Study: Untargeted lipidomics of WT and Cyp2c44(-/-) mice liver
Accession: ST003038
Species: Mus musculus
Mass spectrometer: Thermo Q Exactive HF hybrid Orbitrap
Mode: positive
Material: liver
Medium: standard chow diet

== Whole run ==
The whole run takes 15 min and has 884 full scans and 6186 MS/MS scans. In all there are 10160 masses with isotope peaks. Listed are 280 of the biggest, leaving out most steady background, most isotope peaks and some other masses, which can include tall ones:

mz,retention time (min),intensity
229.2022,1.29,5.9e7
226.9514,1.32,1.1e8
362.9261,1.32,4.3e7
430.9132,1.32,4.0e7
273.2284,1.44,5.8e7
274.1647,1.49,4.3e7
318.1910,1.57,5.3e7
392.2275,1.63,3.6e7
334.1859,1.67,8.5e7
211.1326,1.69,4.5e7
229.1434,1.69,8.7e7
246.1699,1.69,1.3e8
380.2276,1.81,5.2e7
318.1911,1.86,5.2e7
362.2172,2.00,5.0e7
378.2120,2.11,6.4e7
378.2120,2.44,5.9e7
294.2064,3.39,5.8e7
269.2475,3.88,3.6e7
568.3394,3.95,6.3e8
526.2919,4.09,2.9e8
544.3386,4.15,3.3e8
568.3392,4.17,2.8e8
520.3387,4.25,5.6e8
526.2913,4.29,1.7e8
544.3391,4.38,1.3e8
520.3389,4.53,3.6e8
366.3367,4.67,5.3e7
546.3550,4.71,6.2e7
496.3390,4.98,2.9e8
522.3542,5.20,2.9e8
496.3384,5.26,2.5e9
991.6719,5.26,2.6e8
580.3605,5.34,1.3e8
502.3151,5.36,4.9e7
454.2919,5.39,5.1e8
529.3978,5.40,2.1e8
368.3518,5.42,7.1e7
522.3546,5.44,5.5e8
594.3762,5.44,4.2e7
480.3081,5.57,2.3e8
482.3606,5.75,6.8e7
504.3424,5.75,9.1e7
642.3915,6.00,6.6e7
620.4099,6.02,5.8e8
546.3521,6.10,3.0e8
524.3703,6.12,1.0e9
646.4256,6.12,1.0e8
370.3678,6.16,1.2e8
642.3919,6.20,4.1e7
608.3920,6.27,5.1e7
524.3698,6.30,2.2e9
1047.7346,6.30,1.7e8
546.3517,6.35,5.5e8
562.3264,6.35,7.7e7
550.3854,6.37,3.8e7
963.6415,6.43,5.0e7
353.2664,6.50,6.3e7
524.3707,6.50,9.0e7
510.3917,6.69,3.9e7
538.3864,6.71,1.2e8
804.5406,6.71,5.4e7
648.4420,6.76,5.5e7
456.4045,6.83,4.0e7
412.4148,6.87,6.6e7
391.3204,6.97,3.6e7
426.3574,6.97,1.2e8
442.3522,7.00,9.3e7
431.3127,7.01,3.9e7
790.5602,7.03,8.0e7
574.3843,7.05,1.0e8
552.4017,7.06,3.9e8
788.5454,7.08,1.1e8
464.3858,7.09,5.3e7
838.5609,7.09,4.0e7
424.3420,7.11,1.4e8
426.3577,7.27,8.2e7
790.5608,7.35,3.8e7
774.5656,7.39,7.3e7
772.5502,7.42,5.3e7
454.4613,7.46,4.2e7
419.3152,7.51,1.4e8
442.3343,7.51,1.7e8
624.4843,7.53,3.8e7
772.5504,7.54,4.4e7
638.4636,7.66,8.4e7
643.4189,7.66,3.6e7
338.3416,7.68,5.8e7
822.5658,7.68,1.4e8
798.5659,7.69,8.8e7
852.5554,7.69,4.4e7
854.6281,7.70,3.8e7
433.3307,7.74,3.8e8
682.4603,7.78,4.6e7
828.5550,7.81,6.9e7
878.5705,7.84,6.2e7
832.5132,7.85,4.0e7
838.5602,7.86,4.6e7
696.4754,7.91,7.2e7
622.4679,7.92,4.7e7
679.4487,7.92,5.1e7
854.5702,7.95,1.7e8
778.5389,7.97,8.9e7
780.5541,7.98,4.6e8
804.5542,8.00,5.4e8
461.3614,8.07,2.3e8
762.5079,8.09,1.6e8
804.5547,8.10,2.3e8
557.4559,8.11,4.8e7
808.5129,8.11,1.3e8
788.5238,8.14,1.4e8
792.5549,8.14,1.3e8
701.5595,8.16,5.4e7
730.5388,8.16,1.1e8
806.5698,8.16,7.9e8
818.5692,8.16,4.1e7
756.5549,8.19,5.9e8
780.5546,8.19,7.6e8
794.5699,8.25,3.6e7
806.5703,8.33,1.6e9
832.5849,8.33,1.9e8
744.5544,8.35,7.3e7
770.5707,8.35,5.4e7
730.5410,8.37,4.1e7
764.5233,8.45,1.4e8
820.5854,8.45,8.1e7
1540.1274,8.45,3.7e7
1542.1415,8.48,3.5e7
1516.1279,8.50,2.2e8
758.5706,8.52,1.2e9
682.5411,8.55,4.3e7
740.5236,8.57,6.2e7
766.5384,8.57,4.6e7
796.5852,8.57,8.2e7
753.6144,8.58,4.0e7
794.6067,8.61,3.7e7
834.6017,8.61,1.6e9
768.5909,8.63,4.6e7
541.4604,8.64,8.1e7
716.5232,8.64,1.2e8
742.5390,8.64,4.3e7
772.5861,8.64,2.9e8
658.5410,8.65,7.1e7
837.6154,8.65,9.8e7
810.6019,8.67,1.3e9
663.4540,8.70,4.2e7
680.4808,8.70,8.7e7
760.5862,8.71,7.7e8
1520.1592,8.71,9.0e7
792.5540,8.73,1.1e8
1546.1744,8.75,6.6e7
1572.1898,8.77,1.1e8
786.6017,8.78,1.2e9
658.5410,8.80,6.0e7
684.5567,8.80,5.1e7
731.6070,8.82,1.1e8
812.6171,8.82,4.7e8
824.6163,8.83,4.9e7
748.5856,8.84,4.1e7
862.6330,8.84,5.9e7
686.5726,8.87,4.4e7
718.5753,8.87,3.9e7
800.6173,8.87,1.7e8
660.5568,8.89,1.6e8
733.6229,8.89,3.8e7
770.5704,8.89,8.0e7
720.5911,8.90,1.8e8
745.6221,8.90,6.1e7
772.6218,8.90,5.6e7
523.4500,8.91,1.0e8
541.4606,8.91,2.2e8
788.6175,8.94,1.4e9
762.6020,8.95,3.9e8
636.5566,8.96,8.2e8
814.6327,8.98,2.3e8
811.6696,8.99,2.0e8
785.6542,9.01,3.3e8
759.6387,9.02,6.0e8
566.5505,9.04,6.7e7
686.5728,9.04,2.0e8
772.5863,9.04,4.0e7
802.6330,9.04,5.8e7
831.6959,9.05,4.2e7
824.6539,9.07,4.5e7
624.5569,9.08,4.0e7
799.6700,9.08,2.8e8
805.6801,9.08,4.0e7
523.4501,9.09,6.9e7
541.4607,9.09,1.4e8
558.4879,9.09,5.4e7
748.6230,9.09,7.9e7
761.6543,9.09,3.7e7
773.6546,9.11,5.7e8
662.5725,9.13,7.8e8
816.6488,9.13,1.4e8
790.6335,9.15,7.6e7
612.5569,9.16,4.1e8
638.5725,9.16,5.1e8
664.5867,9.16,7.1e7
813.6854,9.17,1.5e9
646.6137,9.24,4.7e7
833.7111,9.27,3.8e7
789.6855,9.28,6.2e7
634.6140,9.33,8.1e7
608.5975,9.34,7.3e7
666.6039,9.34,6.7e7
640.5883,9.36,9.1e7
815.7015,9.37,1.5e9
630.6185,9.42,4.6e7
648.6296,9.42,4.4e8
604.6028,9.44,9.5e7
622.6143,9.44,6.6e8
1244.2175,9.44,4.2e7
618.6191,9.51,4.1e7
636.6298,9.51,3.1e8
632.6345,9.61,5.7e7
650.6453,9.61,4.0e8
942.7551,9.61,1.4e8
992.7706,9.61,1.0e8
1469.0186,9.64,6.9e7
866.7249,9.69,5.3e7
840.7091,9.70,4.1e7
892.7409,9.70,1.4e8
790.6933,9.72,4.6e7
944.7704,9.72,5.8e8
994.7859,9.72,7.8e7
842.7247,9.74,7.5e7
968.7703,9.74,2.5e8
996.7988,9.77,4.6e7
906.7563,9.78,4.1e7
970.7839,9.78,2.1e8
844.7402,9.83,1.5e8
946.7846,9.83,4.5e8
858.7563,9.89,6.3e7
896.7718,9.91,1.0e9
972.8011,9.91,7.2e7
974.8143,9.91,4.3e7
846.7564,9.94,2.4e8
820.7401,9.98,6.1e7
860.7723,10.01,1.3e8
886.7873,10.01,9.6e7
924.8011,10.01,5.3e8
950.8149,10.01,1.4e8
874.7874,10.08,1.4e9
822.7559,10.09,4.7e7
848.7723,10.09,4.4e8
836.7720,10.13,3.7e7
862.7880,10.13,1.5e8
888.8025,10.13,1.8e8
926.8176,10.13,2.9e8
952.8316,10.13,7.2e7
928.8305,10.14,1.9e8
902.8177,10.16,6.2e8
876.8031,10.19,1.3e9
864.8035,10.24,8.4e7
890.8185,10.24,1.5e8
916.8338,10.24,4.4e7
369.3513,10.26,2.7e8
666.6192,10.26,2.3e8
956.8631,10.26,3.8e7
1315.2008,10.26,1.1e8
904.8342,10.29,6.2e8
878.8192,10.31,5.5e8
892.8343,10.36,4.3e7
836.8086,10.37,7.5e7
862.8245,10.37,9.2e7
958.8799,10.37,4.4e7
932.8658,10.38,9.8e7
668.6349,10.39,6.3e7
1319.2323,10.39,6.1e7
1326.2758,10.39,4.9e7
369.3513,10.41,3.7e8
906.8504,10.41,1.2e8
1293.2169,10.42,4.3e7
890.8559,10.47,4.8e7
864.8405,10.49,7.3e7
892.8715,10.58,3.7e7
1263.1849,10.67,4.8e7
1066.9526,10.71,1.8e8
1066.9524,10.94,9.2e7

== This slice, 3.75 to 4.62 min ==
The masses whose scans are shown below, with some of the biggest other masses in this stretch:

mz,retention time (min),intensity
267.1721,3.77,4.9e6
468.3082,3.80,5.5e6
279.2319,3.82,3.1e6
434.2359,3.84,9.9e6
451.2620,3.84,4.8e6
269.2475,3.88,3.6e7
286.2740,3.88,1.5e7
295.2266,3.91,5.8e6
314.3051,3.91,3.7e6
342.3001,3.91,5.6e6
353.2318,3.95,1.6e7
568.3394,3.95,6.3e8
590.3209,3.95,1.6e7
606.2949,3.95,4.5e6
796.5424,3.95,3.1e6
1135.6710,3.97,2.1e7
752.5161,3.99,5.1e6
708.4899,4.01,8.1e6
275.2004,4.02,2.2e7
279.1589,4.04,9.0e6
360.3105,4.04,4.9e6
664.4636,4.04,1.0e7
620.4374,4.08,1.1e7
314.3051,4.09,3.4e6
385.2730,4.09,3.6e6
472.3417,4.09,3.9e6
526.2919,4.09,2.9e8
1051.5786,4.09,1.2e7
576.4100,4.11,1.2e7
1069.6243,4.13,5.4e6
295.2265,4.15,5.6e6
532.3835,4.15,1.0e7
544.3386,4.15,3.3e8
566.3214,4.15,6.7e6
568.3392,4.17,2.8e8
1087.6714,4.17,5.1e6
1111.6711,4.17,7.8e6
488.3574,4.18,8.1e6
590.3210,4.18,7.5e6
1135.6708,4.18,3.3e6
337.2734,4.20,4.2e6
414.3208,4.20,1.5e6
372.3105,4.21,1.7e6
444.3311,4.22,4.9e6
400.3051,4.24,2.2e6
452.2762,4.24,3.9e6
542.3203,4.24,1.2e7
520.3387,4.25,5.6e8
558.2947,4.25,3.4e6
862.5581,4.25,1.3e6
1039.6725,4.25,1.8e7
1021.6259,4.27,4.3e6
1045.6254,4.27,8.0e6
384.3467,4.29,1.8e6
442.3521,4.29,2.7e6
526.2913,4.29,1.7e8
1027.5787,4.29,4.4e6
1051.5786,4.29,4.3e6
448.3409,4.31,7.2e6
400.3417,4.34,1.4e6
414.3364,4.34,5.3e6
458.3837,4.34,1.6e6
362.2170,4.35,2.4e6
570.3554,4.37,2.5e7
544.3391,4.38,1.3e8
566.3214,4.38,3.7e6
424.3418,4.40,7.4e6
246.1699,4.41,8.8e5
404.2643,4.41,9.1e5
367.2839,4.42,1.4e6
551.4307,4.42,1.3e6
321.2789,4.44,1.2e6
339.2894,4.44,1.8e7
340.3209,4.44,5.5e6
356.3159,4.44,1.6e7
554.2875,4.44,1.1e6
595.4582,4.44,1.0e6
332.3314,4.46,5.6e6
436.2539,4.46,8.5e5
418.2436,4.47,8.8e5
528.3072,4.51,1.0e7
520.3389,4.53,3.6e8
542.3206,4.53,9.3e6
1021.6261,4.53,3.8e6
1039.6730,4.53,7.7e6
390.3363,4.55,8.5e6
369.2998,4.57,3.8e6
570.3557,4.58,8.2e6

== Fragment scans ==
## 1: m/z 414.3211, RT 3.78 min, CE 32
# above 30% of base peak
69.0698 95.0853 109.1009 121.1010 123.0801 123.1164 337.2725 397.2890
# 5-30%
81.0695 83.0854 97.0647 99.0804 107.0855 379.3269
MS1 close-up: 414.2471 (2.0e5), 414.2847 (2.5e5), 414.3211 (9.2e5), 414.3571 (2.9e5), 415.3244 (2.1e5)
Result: Ion C23H44NO5+, likely [M+NH4]+ of C23H40O5; structure open.
Assigned peaks: 69.0698 = C5H9+; 81.0695 = C6H9+; 83.0854 = C6H11+; 95.0853 = C7H11+; 97.0647 = C6H9O+; 99.0804 = C6H11O+; 107.0855 = C8H11+; 109.1009 = C8H13+; 337.2725 = C21H37O3+

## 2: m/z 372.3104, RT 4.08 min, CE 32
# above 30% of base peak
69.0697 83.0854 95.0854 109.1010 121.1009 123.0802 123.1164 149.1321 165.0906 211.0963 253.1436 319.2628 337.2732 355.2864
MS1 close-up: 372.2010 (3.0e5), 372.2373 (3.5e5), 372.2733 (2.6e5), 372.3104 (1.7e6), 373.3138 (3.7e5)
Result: Ion C21H42NO4+, likely [M+NH4]+ of C21H38O4; structure open.
Assigned peaks: 69.0697 = C5H9+; 83.0854 = C6H11+; 95.0854 = C7H11+; 109.1010 = C8H13+; 149.1321 = C11H17+; 165.0906 = C10H13O2+; 319.2628 = C21H35O2+; 337.2732 = C21H37O3+

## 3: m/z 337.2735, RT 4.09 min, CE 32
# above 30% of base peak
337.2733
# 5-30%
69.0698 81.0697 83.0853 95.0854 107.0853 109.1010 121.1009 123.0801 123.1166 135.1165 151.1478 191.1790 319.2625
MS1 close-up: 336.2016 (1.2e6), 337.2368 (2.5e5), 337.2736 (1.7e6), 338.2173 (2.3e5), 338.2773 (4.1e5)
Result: Level 3: related to FA 18:2, with +C3H4O (+56.0262 Da). Likely C21H36O3, observed as [M+H]+. The formula is firmer than the structure.
Assigned peaks: 69.0698 = C5H9+; 81.0697 = C6H9+; 83.0853 = C6H11+; 95.0854 = C7H11+; 107.0853 = C8H11+; 109.1010 = C8H13+; 135.1165 = C10H15+; 151.1478 = C11H19+; 319.2625 = C21H35O2+; 337.2733 = C21H37O3+ (precursor)

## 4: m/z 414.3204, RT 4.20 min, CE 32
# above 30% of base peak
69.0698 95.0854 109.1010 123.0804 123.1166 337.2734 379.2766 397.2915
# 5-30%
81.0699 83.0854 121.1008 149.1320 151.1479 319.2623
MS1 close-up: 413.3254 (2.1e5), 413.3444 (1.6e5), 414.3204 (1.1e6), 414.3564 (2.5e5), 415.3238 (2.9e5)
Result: Best ion formula, uncertain: C23H44NO5+.
Assigned peaks: 69.0698 = C5H9+; 81.0699 = C6H9+; 83.0854 = C6H11+; 95.0854 = C7H11+; 109.1010 = C8H13+; 149.1320 = C11H17+; 151.1479 = C11H19+; 319.2623 = C21H35O2+; 337.2734 = C21H37O3+

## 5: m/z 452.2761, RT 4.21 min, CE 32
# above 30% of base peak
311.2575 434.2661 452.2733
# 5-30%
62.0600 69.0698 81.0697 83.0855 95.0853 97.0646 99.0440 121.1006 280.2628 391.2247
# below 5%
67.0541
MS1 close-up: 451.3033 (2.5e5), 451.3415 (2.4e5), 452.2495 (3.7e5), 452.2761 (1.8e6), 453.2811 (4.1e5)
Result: Level 3: LPE 16:1 | C21H42NO7P | [M+H]+.
Assigned peaks: 62.0600 = C2H8NO+; 67.0541 = C5H7+; 69.0698 = C5H9+; 81.0697 = C6H9+; 83.0855 = C6H11+; 95.0853 = C7H11+; 97.0646 = C6H9O+; 99.0440 = C5H7O2+; 280.2628 = C18H34NO+; 311.2575 = C19H35O3+; 391.2247 = C19H36O6P+; 434.2661 = C21H41NO6P+; 452.2733 = C21H43NO7P+ (precursor)

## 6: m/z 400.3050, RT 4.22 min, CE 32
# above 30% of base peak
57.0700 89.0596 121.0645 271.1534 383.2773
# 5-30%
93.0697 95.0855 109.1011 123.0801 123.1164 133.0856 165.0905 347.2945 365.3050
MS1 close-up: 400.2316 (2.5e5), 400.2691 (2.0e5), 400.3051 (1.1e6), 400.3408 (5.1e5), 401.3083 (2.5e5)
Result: [M+NH4]+ of C22H38O5; best candidate, uncertain: Triton X-45(n=4), CC(C)(C)CC(C)(C)c1ccc(OCCOCCOCCOCCO)cc1. Likely class: Benzene and substituted derivatives.
Structure candidates for C22H38O5 [M+NH4]+, most likely first: Triton X-45(n=4), CC(C)(C)CC(C)(C)c1ccc(OCCOCCOCCOCCO)cc1 (65%); CCCCCC(C)(C)c1ccc(OCCOCCOCCOCCO)cc1 (3%); other (32%)
Assigned peaks: 57.0700 = C4H9+; 93.0697 = C7H9+; 95.0855 = C7H11+; 109.1011 = C8H13+; 121.0645 = C8H9O+; 165.0905 = C10H13O2+; 271.1534 = C14H23O5+; 383.2773 = C22H39O5+

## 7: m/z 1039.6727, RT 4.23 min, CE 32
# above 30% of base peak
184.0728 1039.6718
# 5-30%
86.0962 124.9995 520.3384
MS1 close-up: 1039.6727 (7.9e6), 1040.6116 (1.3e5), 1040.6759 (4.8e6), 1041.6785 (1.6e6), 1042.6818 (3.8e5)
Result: Best ion formula, uncertain: C52H101N2O14P2+. Likely class: Glycerophospholipids.
Assigned peaks: 86.0962 = C5H12N+; 124.9995 = C2H6O4P+; 184.0728 = C5H15NO4P+; 1039.6718 = C52H101N2O14P2+ (precursor)

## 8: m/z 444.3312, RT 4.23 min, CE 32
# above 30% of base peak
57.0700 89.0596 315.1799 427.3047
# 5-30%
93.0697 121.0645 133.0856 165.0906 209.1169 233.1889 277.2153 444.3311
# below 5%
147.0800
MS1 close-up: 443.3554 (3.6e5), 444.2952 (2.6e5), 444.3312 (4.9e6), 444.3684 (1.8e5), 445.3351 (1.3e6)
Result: Likely CC(C)(C)CC(C)(C)c1ccc(OCCOCCOCCOCCOCCO)cc1 (C24H42O6, [M+NH4]+). Likely class: Benzene and substituted derivatives.
Structure candidates for C24H42O6 [M+NH4]+, most likely first: CC(C)(C)CC(C)(C)c1ccc(OCCOCCOCCOCCOCCO)cc1 (76%); other (24%)
Assigned peaks: 57.0700 = C4H9+ (*C(C)(C)C); 93.0697 = C7H9+; 121.0645 = C8H9O+; 147.0800 = C10H11O+; 165.0906 = C10H13O2+; 209.1169 = C12H17O3+; 233.1889 = C16H25O+ (*CCOc1ccc(C(C)(C)CC(C)(C)C)cc1); 315.1799 = C16H27O6+ (*c1ccc(OCCOCCOCCOCCOCCO)cc1); 427.3047 = C24H43O6+; 444.3311 = C24H46NO6+ (precursor)

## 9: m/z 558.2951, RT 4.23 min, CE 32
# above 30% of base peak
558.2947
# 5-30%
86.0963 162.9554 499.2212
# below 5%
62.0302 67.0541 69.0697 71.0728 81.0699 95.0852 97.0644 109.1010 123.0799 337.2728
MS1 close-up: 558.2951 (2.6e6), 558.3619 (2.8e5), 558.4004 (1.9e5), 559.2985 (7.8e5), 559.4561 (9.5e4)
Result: Ion C26H50KNO7P+, likely [M+K]+ of C26H50NO7P; structure open.
Assigned peaks: 67.0541 = C5H7+; 69.0697 = C5H9+; 81.0699 = C6H9+; 86.0963 = C5H12N+; 95.0852 = C7H11+; 97.0644 = C6H9O+; 109.1010 = C8H13+; 162.9554 = C2H5KO4P+; 337.2728 = C21H37O3+; 499.2212 = C23H41KO7P+; 558.2947 = C26H50KNO7P+ (precursor)

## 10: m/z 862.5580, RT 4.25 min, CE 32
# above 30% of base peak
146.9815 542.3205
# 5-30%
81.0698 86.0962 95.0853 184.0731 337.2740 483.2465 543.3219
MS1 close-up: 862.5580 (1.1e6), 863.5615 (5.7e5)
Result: By mass alone: 95.0853 C7H11+, 86.0962 C5H12N+, 81.0698 C6H9+.

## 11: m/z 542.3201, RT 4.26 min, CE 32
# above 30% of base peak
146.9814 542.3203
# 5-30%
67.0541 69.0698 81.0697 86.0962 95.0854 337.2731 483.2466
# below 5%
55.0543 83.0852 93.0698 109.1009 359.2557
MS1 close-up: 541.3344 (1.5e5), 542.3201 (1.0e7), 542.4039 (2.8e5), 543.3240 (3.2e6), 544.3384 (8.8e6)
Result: Appears at about the same time as scan 9, and the two masses fit one molecule, C26H50NO7P, as [M+K]+ there and [M+Na]+ here. That would make the ion C26H50NNaO7P+.
Assigned peaks: 55.0543 = C4H7+; 67.0541 = C5H7+; 69.0698 = C5H9+; 81.0697 = C6H9+; 83.0852 = C6H11+; 86.0962 = C5H12N+; 93.0698 = C7H9+; 95.0854 = C7H11+; 109.1009 = C8H13+; 146.9814 = C2H5NaO4P+; 337.2731 = C21H37O3+; 483.2466 = C23H41NaO7P+; 542.3203 = C26H50NNaO7P+ (precursor)

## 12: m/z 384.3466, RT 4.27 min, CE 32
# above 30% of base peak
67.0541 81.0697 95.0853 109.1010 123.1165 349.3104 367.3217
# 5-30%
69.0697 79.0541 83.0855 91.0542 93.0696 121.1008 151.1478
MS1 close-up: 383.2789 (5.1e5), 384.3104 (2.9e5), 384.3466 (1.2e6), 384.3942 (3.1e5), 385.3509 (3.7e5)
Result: Ion formula C23H46NO3+; adduct and structure open.
Assigned peaks: 67.0541 = C5H7+; 69.0697 = C5H9+; 79.0541 = C6H7+; 81.0697 = C6H9+; 83.0855 = C6H11+; 91.0542 = C7H7+; 93.0696 = C7H9+; 95.0853 = C7H11+; 109.1010 = C8H13+; 151.1478 = C11H19+; 349.3104 = C23H41O2+; 367.3217 = C23H43O3+

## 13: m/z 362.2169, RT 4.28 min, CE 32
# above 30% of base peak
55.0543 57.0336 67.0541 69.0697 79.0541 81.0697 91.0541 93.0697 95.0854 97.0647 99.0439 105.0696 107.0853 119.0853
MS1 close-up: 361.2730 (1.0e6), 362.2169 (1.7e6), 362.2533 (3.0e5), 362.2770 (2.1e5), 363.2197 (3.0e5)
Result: Ion C17H32NO7+, likely [M+NH4]+ of C17H28O7; structure open. A better scan would help confirm this.
Assigned peaks: 55.0543 = C4H7+; 57.0336 = C3H5O+; 67.0541 = C5H7+; 69.0697 = C5H9+; 79.0541 = C6H7+; 81.0697 = C6H9+; 91.0541 = C7H7+; 93.0697 = C7H9+; 95.0854 = C7H11+; 97.0647 = C6H9O+; 99.0439 = C5H7O2+; 105.0696 = C8H9+; 107.0853 = C8H11+; 119.0853 = C9H11+

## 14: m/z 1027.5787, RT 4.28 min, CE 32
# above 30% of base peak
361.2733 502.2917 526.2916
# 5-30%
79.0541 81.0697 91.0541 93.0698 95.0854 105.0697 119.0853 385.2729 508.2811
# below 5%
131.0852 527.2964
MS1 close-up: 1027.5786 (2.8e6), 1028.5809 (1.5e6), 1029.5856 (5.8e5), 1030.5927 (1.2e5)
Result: By mass alone: 119.0853 C9H11+, 105.0697 C8H9+, 95.0854 C7H11+, 93.0698 C7H9+, 91.0541 C7H7+, 81.0697 C6H9+, 79.0541 C6H7+.

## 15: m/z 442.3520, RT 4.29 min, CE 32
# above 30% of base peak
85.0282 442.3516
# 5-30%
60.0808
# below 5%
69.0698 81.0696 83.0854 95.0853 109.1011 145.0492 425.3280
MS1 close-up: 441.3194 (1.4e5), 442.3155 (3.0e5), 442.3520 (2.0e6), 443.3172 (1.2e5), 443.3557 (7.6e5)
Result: Fragments are those of a acylcarnitine. Mass fits CAR 18:1;O, C25H47NO5, as [M+H]+.
Assigned peaks: 60.0808 = C3H10N+; 69.0698 = C5H9+; 81.0696 = C6H9+; 83.0854 = C6H11+; 85.0282 = C4H5O2+; 95.0853 = C7H11+; 109.1011 = C8H13+; 145.0492 = C6H9O4+; 425.3280 = C25H45O5+; 442.3516 = C25H48NO5+ (precursor)

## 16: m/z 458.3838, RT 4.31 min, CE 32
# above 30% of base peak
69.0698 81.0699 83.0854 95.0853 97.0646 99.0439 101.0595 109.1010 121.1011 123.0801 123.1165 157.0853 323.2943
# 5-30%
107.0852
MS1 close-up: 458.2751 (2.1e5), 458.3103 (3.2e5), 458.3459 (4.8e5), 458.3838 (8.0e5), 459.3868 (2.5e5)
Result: Ion C26H52NO5+, likely [M+NH4]+ of C26H48O5; structure open. The spectrum may be mixed.
Assigned peaks: 69.0698 = C5H9+; 81.0699 = C6H9+; 83.0854 = C6H11+; 95.0853 = C7H11+; 97.0646 = C6H9O+; 99.0439 = C5H7O2+; 101.0595 = C5H9O2+; 107.0852 = C8H11+; 109.1010 = C8H13+; 157.0853 = C8H13O3+; 323.2943 = C21H39O2+

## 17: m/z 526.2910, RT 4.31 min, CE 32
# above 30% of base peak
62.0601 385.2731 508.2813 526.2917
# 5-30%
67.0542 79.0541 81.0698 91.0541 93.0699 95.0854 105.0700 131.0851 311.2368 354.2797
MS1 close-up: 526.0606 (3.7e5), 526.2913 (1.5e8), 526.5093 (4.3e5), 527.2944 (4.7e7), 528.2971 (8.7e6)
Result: lysophosphatidylethanolamine; LPE 22:6; C27H44NO7P; [M+H]+.
Assigned peaks: 62.0601 = C2H8NO+; 67.0542 = C5H7+; 79.0541 = C6H7+; 81.0698 = C6H9+; 91.0541 = C7H7+; 93.0699 = C7H9+; 95.0854 = C7H11+; 105.0700 = C8H9+; 131.0851 = C10H11+; 311.2368 = C22H31O+; 354.2797 = C24H36NO+; 385.2731 = C25H37O3+; 508.2813 = C27H43NO6P+; 526.2917 = C27H45NO7P+ (precursor)

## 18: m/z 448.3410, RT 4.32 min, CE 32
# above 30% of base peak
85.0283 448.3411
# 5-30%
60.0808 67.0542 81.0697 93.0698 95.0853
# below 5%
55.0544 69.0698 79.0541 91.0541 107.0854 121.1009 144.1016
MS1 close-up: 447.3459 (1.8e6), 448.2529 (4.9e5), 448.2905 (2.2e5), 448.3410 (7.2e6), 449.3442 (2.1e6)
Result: C27H45NO4, seen as [M+H]+: CAR 20:4. Belongs to acylcarnitine.
Assigned peaks: 55.0544 = C4H7+; 60.0808 = C3H10N+; 67.0542 = C5H7+; 69.0698 = C5H9+; 79.0541 = C6H7+; 81.0697 = C6H9+; 85.0283 = C4H5O2+; 91.0541 = C7H7+; 93.0698 = C7H9+; 95.0853 = C7H11+; 107.0854 = C8H11+; 144.1016 = C7H14NO2+; 448.3411 = C27H46NO4+ (precursor)

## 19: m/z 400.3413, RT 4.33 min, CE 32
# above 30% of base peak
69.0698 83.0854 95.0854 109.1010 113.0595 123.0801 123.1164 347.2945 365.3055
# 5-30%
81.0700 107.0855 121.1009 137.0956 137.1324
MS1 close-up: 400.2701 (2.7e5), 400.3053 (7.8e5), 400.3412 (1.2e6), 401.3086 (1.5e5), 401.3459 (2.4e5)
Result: Ion C23H46NO4+, likely [M+NH4]+ of C23H42O4; structure open.
Assigned peaks: 69.0698 = C5H9+; 81.0700 = C6H9+; 83.0854 = C6H11+; 95.0854 = C7H11+; 107.0855 = C8H11+; 109.1010 = C8H13+; 113.0595 = C6H9O2+; 137.0956 = C9H13O+; 137.1324 = C10H17+; 347.2945 = C23H39O2+; 365.3055 = C23H41O3+

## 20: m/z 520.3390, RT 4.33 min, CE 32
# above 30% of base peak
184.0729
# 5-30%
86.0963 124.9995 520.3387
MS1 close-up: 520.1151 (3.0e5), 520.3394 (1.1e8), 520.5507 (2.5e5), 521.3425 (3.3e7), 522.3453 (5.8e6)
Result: Appears at about the same time as scan 9, and the two masses fit one molecule, C26H50NO7P, as [M+K]+ there and [M+H]+ here. The ion is then C26H51NO7P+.
Assigned peaks: 86.0963 = C5H12N+; 124.9995 = C2H6O4P+; 184.0729 = C5H15NO4P+; 520.3387 = C26H51NO7P+ (precursor)

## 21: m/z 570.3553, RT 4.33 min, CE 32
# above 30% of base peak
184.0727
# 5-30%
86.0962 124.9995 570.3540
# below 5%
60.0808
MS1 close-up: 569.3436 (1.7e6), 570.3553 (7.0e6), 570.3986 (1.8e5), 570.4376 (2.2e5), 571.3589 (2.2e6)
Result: Lipid: LPC 22:5 (C30H52NO7P, [M+H]+).
Assigned peaks: 60.0808 = C3H10N+; 86.0962 = C5H12N+; 124.9995 = C2H6O4P+; 184.0727 = C5H15NO4P+; 570.3540 = C30H53NO7P+ (precursor)

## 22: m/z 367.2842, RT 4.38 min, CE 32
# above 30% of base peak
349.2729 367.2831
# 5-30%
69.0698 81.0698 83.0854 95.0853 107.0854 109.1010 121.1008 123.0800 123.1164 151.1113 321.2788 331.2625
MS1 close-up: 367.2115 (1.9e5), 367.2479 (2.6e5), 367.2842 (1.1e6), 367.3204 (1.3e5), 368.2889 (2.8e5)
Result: Ion formula C22H39O4+; adduct and structure open.
Assigned peaks: 69.0698 = C5H9+; 81.0698 = C6H9+; 83.0854 = C6H11+; 95.0853 = C7H11+; 107.0854 = C8H11+; 109.1010 = C8H13+; 151.1113 = C10H15O+; 321.2788 = C21H37O2+; 331.2625 = C22H35O2+; 349.2729 = C22H37O3+; 367.2831 = C22H39O4+ (precursor)

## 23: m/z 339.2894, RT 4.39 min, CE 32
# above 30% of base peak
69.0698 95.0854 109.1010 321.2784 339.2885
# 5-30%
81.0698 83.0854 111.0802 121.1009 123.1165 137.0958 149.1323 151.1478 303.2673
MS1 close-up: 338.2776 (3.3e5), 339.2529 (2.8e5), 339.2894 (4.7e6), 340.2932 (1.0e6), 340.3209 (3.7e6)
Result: Level 3: related to FA 18:2, with +C3H6O (+58.0419 Da). Formula C21H38O3, [M+H]+. The formula is firmer than the structure.
Assigned peaks: 69.0698 = C5H9+; 81.0698 = C6H9+; 83.0854 = C6H11+; 95.0854 = C7H11+; 109.1010 = C8H13+; 111.0802 = C7H11O+; 137.0958 = C9H13O+; 149.1323 = C11H17+; 151.1478 = C11H19+; 303.2673 = C21H35O+; 321.2784 = C21H37O2+; 339.2885 = C21H39O3+ (precursor)

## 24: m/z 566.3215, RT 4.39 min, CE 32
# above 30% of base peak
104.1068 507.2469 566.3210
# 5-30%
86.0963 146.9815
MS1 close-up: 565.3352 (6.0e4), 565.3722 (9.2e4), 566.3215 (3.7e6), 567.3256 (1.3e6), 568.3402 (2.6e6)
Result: A weak lead: LPC 20:4, C28H50NO7P, [M+Na]+.
Assigned peaks: 86.0963 = C5H12N+; 104.1068 = C5H14NO+; 146.9815 = C2H5NaO4P+; 507.2469 = C25H41NaO7P+; 566.3210 = C28H50NNaO7P+ (precursor)

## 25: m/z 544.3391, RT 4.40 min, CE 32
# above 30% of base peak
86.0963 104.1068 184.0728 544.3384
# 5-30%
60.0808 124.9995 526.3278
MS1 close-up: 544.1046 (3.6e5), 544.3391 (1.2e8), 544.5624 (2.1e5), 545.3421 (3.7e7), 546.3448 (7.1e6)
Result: Comes out with scan 24, and together they fit one molecule, C28H50NO7P, as [M+Na]+ there and [M+H]+ here. Level 3: LPC 20:4 | C28H50NO7P | [M+H]+.
Assigned peaks: 60.0808 = C3H10N+; 86.0963 = C5H12N+; 104.1068 = C5H14NO+; 124.9995 = C2H6O4P+; 184.0728 = C5H15NO4P+; 526.3278 = C28H49NO6P+; 544.3384 = C28H51NO7P+ (precursor)

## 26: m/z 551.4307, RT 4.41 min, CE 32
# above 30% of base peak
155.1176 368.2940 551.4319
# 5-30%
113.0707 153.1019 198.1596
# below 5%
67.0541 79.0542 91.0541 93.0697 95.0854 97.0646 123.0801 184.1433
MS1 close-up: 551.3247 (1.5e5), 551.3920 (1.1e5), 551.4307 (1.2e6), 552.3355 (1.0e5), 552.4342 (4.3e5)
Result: By mass alone: 113.0707 C5H9N2O+, 95.0854 C7H11+, 93.0697 C7H9+, 91.0541 C7H7+, 79.0542 C6H7+, 67.0541 C5H7+.

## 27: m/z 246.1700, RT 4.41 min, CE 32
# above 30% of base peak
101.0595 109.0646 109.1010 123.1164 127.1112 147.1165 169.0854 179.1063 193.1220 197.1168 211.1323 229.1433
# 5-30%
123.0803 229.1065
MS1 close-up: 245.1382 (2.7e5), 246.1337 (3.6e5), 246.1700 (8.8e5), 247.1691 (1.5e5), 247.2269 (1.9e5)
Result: Ion formula C12H24NO4+; adduct and structure open.
Assigned peaks: 101.0595 = C5H9O2+; 109.0646 = C7H9O+; 109.1010 = C8H13+; 127.1112 = C8H15O+; 147.1165 = C11H15+; 169.0854 = C9H13O3+; 179.1063 = C11H15O2+; 193.1220 = C12H17O2+; 197.1168 = C11H17O3+; 211.1323 = C12H19O3+; 229.1433 = C12H21O4+

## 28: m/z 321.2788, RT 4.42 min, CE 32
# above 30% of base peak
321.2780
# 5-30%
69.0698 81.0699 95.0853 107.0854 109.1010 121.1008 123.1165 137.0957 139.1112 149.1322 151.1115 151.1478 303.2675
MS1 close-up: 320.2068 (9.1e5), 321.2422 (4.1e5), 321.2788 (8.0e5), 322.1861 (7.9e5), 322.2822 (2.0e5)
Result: Comes out with scan 23, and the two masses fit one molecule, C21H38O3, as [M+H]+ there and [M+H-H2O]+ here. That would make the ion C21H37O2+.
Assigned peaks: 69.0698 = C5H9+; 81.0699 = C6H9+; 95.0853 = C7H11+; 107.0854 = C8H11+; 109.1010 = C8H13+; 137.0957 = C9H13O+; 139.1112 = C9H15O+; 149.1322 = C11H17+; 151.1115 = C10H15O+; 151.1478 = C11H19+; 303.2675 = C21H35O+; 321.2780 = C21H37O2+ (precursor)

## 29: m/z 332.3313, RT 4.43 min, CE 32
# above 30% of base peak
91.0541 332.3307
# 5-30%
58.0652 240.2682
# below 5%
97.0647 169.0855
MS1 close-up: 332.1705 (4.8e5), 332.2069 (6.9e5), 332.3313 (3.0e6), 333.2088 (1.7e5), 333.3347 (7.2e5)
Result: [M]+ of C23H42N: Benzyl-dimethyl-tetradecylammonium, CCCCCCCCCCCCCC[N+](C)(C)Cc1ccccc1, or an isomer much like it.
Assigned peaks: 58.0652 = C3H8N+; 91.0541 = C7H7+; 240.2682 = C16H34N+; 332.3307 = C23H42N+ (precursor)

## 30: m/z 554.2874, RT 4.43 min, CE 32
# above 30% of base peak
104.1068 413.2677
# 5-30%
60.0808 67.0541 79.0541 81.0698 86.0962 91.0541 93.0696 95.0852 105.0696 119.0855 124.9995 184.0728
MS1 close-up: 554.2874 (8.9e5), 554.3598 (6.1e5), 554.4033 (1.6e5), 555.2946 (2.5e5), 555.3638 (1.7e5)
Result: Precursor loses C2H8NO4P to 413.2677. Candidate ion formulas, none certain: C28H45NO8P+, score 0.52. If right, neutral C28H44NO8P, [M+H]+. Assuming C28H45NO8P+: peaks explained: 184.0728 C5H15NO4P+, 124.9995 C2H6O4P+, 119.0855 C9H11+, 105.0696 C8H9+, 104.1068 C5H14NO+, 95.0852 C7H11+, 93.0696 C7H9+, 91.0541 C7H7+, 86.0962 C5H12N+, 81.0698 C6H9+, 79.0541 C6H7+, 67.0541 C5H7+, 60.0808 C3H10N+. The spectrum may be mixed.

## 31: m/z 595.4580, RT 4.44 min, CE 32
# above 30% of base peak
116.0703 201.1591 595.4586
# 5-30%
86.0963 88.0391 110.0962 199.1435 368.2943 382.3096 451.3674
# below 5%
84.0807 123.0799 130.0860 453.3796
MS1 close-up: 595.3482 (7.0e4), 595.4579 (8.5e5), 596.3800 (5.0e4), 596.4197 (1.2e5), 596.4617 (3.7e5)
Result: By mass alone: 116.0703 C5H10NO2+, 110.0962 C7H12N+, 88.0391 C3H6NO2+, 86.0963 C5H12N+, 84.0807 C5H10N+. Candidate ion formulas, none certain: C36H59N4O3+, score 0.08.

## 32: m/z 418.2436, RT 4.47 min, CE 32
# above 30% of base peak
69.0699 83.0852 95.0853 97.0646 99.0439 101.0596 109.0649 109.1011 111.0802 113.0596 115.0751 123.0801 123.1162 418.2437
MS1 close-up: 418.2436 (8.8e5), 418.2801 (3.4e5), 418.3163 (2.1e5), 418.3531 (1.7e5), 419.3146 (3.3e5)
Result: Best ion formula, uncertain: C20H36NO8+. The spectrum may be mixed.
Assigned peaks: 69.0699 = C5H9+; 83.0852 = C6H11+; 95.0853 = C7H11+; 97.0646 = C6H9O+; 99.0439 = C5H7O2+; 101.0596 = C5H9O2+; 109.0649 = C7H9O+; 109.1011 = C8H13+; 111.0802 = C7H11O+; 113.0596 = C6H9O2+; 115.0751 = C6H11O2+; 418.2437 = C20H36NO8+ (precursor)

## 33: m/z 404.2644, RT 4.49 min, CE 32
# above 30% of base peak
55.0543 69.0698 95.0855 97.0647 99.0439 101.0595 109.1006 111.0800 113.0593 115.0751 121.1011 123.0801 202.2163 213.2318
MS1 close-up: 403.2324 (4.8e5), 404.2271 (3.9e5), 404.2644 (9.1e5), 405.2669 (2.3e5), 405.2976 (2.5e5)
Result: Ion formula C20H38NO7+; adduct and structure open.
Assigned peaks: 55.0543 = C4H7+; 69.0698 = C5H9+; 95.0855 = C7H11+; 97.0647 = C6H9O+; 99.0439 = C5H7O2+; 101.0595 = C5H9O2+; 109.1006 = C8H13+; 111.0800 = C7H11O+; 113.0593 = C6H9O2+; 115.0751 = C6H11O2+; 202.2163 = C12H28NO+

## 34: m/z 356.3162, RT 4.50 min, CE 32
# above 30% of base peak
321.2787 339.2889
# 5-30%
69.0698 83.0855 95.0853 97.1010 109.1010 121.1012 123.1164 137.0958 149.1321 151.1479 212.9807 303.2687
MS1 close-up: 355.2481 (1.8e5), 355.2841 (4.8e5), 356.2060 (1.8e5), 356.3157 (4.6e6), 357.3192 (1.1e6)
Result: Comes out with scan 23, and together they fit one molecule, C21H38O3, as [M+H]+ there and [M+NH4]+ here. The ion is then C21H42NO3+.
Assigned peaks: 69.0698 = C5H9+; 83.0855 = C6H11+; 95.0853 = C7H11+; 97.1010 = C7H13+; 109.1010 = C8H13+; 137.0958 = C9H13O+; 149.1321 = C11H17+; 151.1479 = C11H19+; 303.2687 = C21H35O+; 321.2787 = C21H37O2+; 339.2889 = C21H39O3+

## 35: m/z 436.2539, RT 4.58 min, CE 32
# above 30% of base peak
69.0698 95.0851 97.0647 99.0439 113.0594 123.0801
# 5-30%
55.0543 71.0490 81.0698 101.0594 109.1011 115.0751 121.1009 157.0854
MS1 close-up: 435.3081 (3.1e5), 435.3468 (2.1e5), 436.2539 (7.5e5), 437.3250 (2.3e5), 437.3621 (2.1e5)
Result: Ion C20H38NO9+, likely [M+NH4]+ of C20H34O9; structure open.
Assigned peaks: 55.0543 = C4H7+; 69.0698 = C5H9+; 71.0490 = C4H7O+; 81.0698 = C6H9+; 95.0851 = C7H11+; 97.0647 = C6H9O+; 99.0439 = C5H7O2+; 101.0594 = C5H9O2+; 109.1011 = C8H13+; 113.0594 = C6H9O2+; 115.0751 = C6H11O2+; 157.0854 = C8H13O3+

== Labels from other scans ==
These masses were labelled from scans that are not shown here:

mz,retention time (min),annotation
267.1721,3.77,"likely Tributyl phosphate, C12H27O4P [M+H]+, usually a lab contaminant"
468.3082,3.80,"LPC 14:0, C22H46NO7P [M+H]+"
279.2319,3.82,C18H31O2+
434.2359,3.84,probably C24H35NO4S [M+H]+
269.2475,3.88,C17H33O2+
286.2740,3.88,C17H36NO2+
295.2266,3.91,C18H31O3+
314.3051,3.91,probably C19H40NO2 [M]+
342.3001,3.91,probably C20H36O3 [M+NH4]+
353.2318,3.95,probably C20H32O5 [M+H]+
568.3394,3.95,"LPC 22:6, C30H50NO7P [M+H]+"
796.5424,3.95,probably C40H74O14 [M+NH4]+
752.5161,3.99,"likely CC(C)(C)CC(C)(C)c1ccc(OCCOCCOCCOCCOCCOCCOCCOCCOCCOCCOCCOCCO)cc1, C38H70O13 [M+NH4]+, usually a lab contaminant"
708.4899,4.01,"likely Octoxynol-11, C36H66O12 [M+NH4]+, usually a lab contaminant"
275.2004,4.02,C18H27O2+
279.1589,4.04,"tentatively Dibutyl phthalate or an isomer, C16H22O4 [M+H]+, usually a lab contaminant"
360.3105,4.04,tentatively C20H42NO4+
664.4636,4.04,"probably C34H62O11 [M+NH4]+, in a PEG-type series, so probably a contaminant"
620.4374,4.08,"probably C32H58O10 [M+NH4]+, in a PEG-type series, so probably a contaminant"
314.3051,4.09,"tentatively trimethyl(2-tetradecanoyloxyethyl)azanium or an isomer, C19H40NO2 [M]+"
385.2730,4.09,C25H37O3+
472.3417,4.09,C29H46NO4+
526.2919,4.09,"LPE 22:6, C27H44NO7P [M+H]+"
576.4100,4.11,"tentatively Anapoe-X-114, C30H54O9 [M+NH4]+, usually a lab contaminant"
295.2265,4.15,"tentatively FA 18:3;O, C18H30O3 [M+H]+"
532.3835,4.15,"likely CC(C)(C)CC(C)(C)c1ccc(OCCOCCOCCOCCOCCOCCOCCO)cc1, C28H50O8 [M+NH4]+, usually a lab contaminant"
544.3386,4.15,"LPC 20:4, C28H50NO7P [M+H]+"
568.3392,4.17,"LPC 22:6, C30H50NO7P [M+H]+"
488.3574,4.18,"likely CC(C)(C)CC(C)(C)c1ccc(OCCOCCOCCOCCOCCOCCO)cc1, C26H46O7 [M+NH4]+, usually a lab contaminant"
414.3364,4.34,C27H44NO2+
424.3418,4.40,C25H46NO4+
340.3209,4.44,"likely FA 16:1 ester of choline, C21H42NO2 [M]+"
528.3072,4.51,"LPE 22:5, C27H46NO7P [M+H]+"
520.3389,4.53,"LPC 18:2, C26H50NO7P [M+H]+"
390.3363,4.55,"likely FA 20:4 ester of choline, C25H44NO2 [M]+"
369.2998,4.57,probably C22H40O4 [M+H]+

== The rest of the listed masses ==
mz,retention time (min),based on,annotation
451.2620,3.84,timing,probably [M+NH4]+ of the molecule that gives 434.2359 (C24H35NO4S)
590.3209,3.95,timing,probably [M+Na]+ of the molecule that gives 568.3394 (LPC 22:6)
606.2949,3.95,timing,probably [M+K]+ of the molecule that gives 568.3394 (LPC 22:6)
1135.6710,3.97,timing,probably [2M+H]+ of the molecule that gives 568.3394 (LPC 22:6)
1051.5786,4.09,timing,probably [2M+H]+ of the molecule that gives 526.2919 (LPE 22:6)
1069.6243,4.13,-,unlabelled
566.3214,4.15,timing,probably [M+Na]+ of the molecule that gives 544.3386 (LPC 20:4)
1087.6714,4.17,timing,probably [2M+H]+ of the molecule that gives 544.3386 (LPC 20:4)
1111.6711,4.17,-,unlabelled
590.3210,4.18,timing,probably [M+Na]+ of the molecule that gives 568.3392 (LPC 22:6)
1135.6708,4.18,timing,probably [2M+H]+ of the molecule that gives 568.3392 (LPC 22:6)
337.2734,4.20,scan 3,probably C21H36O3 [M+H]+
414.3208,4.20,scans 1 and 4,probably C23H40O5 [M+NH4]+
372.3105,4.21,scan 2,probably C21H38O4 [M+NH4]+
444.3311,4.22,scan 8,"likely CC(C)(C)CC(C)(C)c1ccc(OCCOCCOCCOCCOCCO)cc1, C24H42O6 [M+NH4]+, usually a lab contaminant"
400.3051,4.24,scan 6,"tentatively Triton X-45(n=4), C22H38O5 [M+NH4]+, usually a lab contaminant"
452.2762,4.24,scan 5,"LPE 16:1, C21H42NO7P [M+H]+"
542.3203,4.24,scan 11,probably C26H50NO7P [M+Na]+
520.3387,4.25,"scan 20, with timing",probably [M+H]+ of the molecule that gives 542.3203 (C26H50NO7P)
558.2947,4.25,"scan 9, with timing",probably [M+K]+ of the molecule that gives 542.3203 (C26H50NO7P)
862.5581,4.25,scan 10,unlabelled
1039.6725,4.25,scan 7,tentatively C52H101N2O14P2+
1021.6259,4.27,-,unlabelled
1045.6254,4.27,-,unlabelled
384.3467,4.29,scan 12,C23H46NO3+
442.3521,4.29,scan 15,"CAR 18:1;O, C25H47NO5 [M+H]+"
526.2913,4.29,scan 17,"LPE 22:6, C27H44NO7P [M+H]+"
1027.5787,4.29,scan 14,unlabelled
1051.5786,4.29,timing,probably [2M+H]+ of the molecule that gives 526.2913 (LPE 22:6)
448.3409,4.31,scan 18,"putatively CAR 20:4, C27H45NO4 [M+H]+"
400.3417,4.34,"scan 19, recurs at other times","probably C23H42O4 [M+NH4]+ (perhaps background, or a peak's tail)"
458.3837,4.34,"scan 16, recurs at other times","probably C26H48O5 [M+NH4]+ (the spectrum may be mixed) (perhaps background, or a peak's tail)"
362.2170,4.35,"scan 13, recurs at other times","probably C17H28O7 [M+NH4]+ (perhaps background, or a peak's tail)"
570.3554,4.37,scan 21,"LPC 22:5, C30H52NO7P [M+H]+"
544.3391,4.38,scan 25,"LPC 20:4, C28H50NO7P [M+H]+"
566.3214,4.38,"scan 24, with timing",probably [M+Na]+ of the molecule that gives 544.3391 (LPC 20:4)
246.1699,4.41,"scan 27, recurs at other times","C12H24NO4+ (perhaps background, or a peak's tail)"
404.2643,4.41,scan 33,C20H38NO7+
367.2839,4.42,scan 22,C22H39O4+
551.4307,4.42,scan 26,unlabelled
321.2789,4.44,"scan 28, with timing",probably [M+H-H2O]+ of the molecule that gives 339.2894 (C21H38O3)
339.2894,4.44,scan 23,probably C21H38O3 [M+H]+
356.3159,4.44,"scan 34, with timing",probably [M+NH4]+ of the molecule that gives 339.2894 (C21H38O3)
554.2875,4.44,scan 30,unlabelled
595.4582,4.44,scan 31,unlabelled
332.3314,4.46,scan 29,"Benzyl-dimethyl-tetradecylammonium or an isomer, C23H42N [M]+, usually a lab contaminant"
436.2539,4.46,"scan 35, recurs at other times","probably C20H34O9 [M+NH4]+ (perhaps background, or a peak's tail)"
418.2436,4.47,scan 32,tentatively C20H36NO8+ (the spectrum may be mixed)
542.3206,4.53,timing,probably [M+Na]+ of the molecule that gives 520.3389 (LPC 18:2)
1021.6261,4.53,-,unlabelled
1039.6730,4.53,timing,probably [2M+H]+ of the molecule that gives 520.3389 (LPC 18:2)
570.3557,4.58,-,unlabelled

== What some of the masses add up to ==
- At 3.84 min, 2 masses probably come from one molecule, C24H35NO4S: 434.2359 [M+H]+ and 451.2620 [M+NH4]+.
- At 3.95 min, 4 masses probably come from one molecule, LPC 22:6 (C30H50NO7P): 568.3394 [M+H]+, 590.3209 [M+Na]+, 606.2949 [M+K]+ and 1135.6710 [2M+H]+.
- At 4.09 min, 2 masses probably come from one molecule, LPE 22:6 (C27H44NO7P): 526.2919 [M+H]+ and 1051.5786 [2M+H]+.
- At 4.15 min, 3 masses probably come from one molecule, LPC 20:4 (C28H50NO7P): 544.3386 [M+H]+, 566.3214 [M+Na]+ and 1087.6714 [2M+H]+.
- At 4.17 min, 3 masses probably come from one molecule, LPC 22:6 (C30H50NO7P): 568.3392 [M+H]+, 590.3210 [M+Na]+ and 1135.6708 [2M+H]+.
- At 4.24 min, 3 masses probably come from one molecule, C26H50NO7P: 542.3203 [M+Na]+, 520.3387 [M+H]+ and 558.2947 [M+K]+.
- At 4.29 min, 2 masses probably come from one molecule, LPE 22:6 (C27H44NO7P): 526.2913 [M+H]+ and 1051.5786 [2M+H]+.
- At 4.38 min, 2 masses probably come from one molecule, LPC 20:4 (C28H50NO7P): 544.3391 [M+H]+ and 566.3214 [M+Na]+.
- At 4.44 min, 3 masses probably come from one molecule, C21H38O3: 339.2894 [M+H]+, 356.3159 [M+NH4]+ and 321.2789 [M+H-H2O]+.
- At 4.53 min, 3 masses probably come from one molecule, LPC 18:2 (C26H50NO7P): 520.3389 [M+H]+, 542.3206 [M+Na]+ and 1039.6730 [2M+H]+.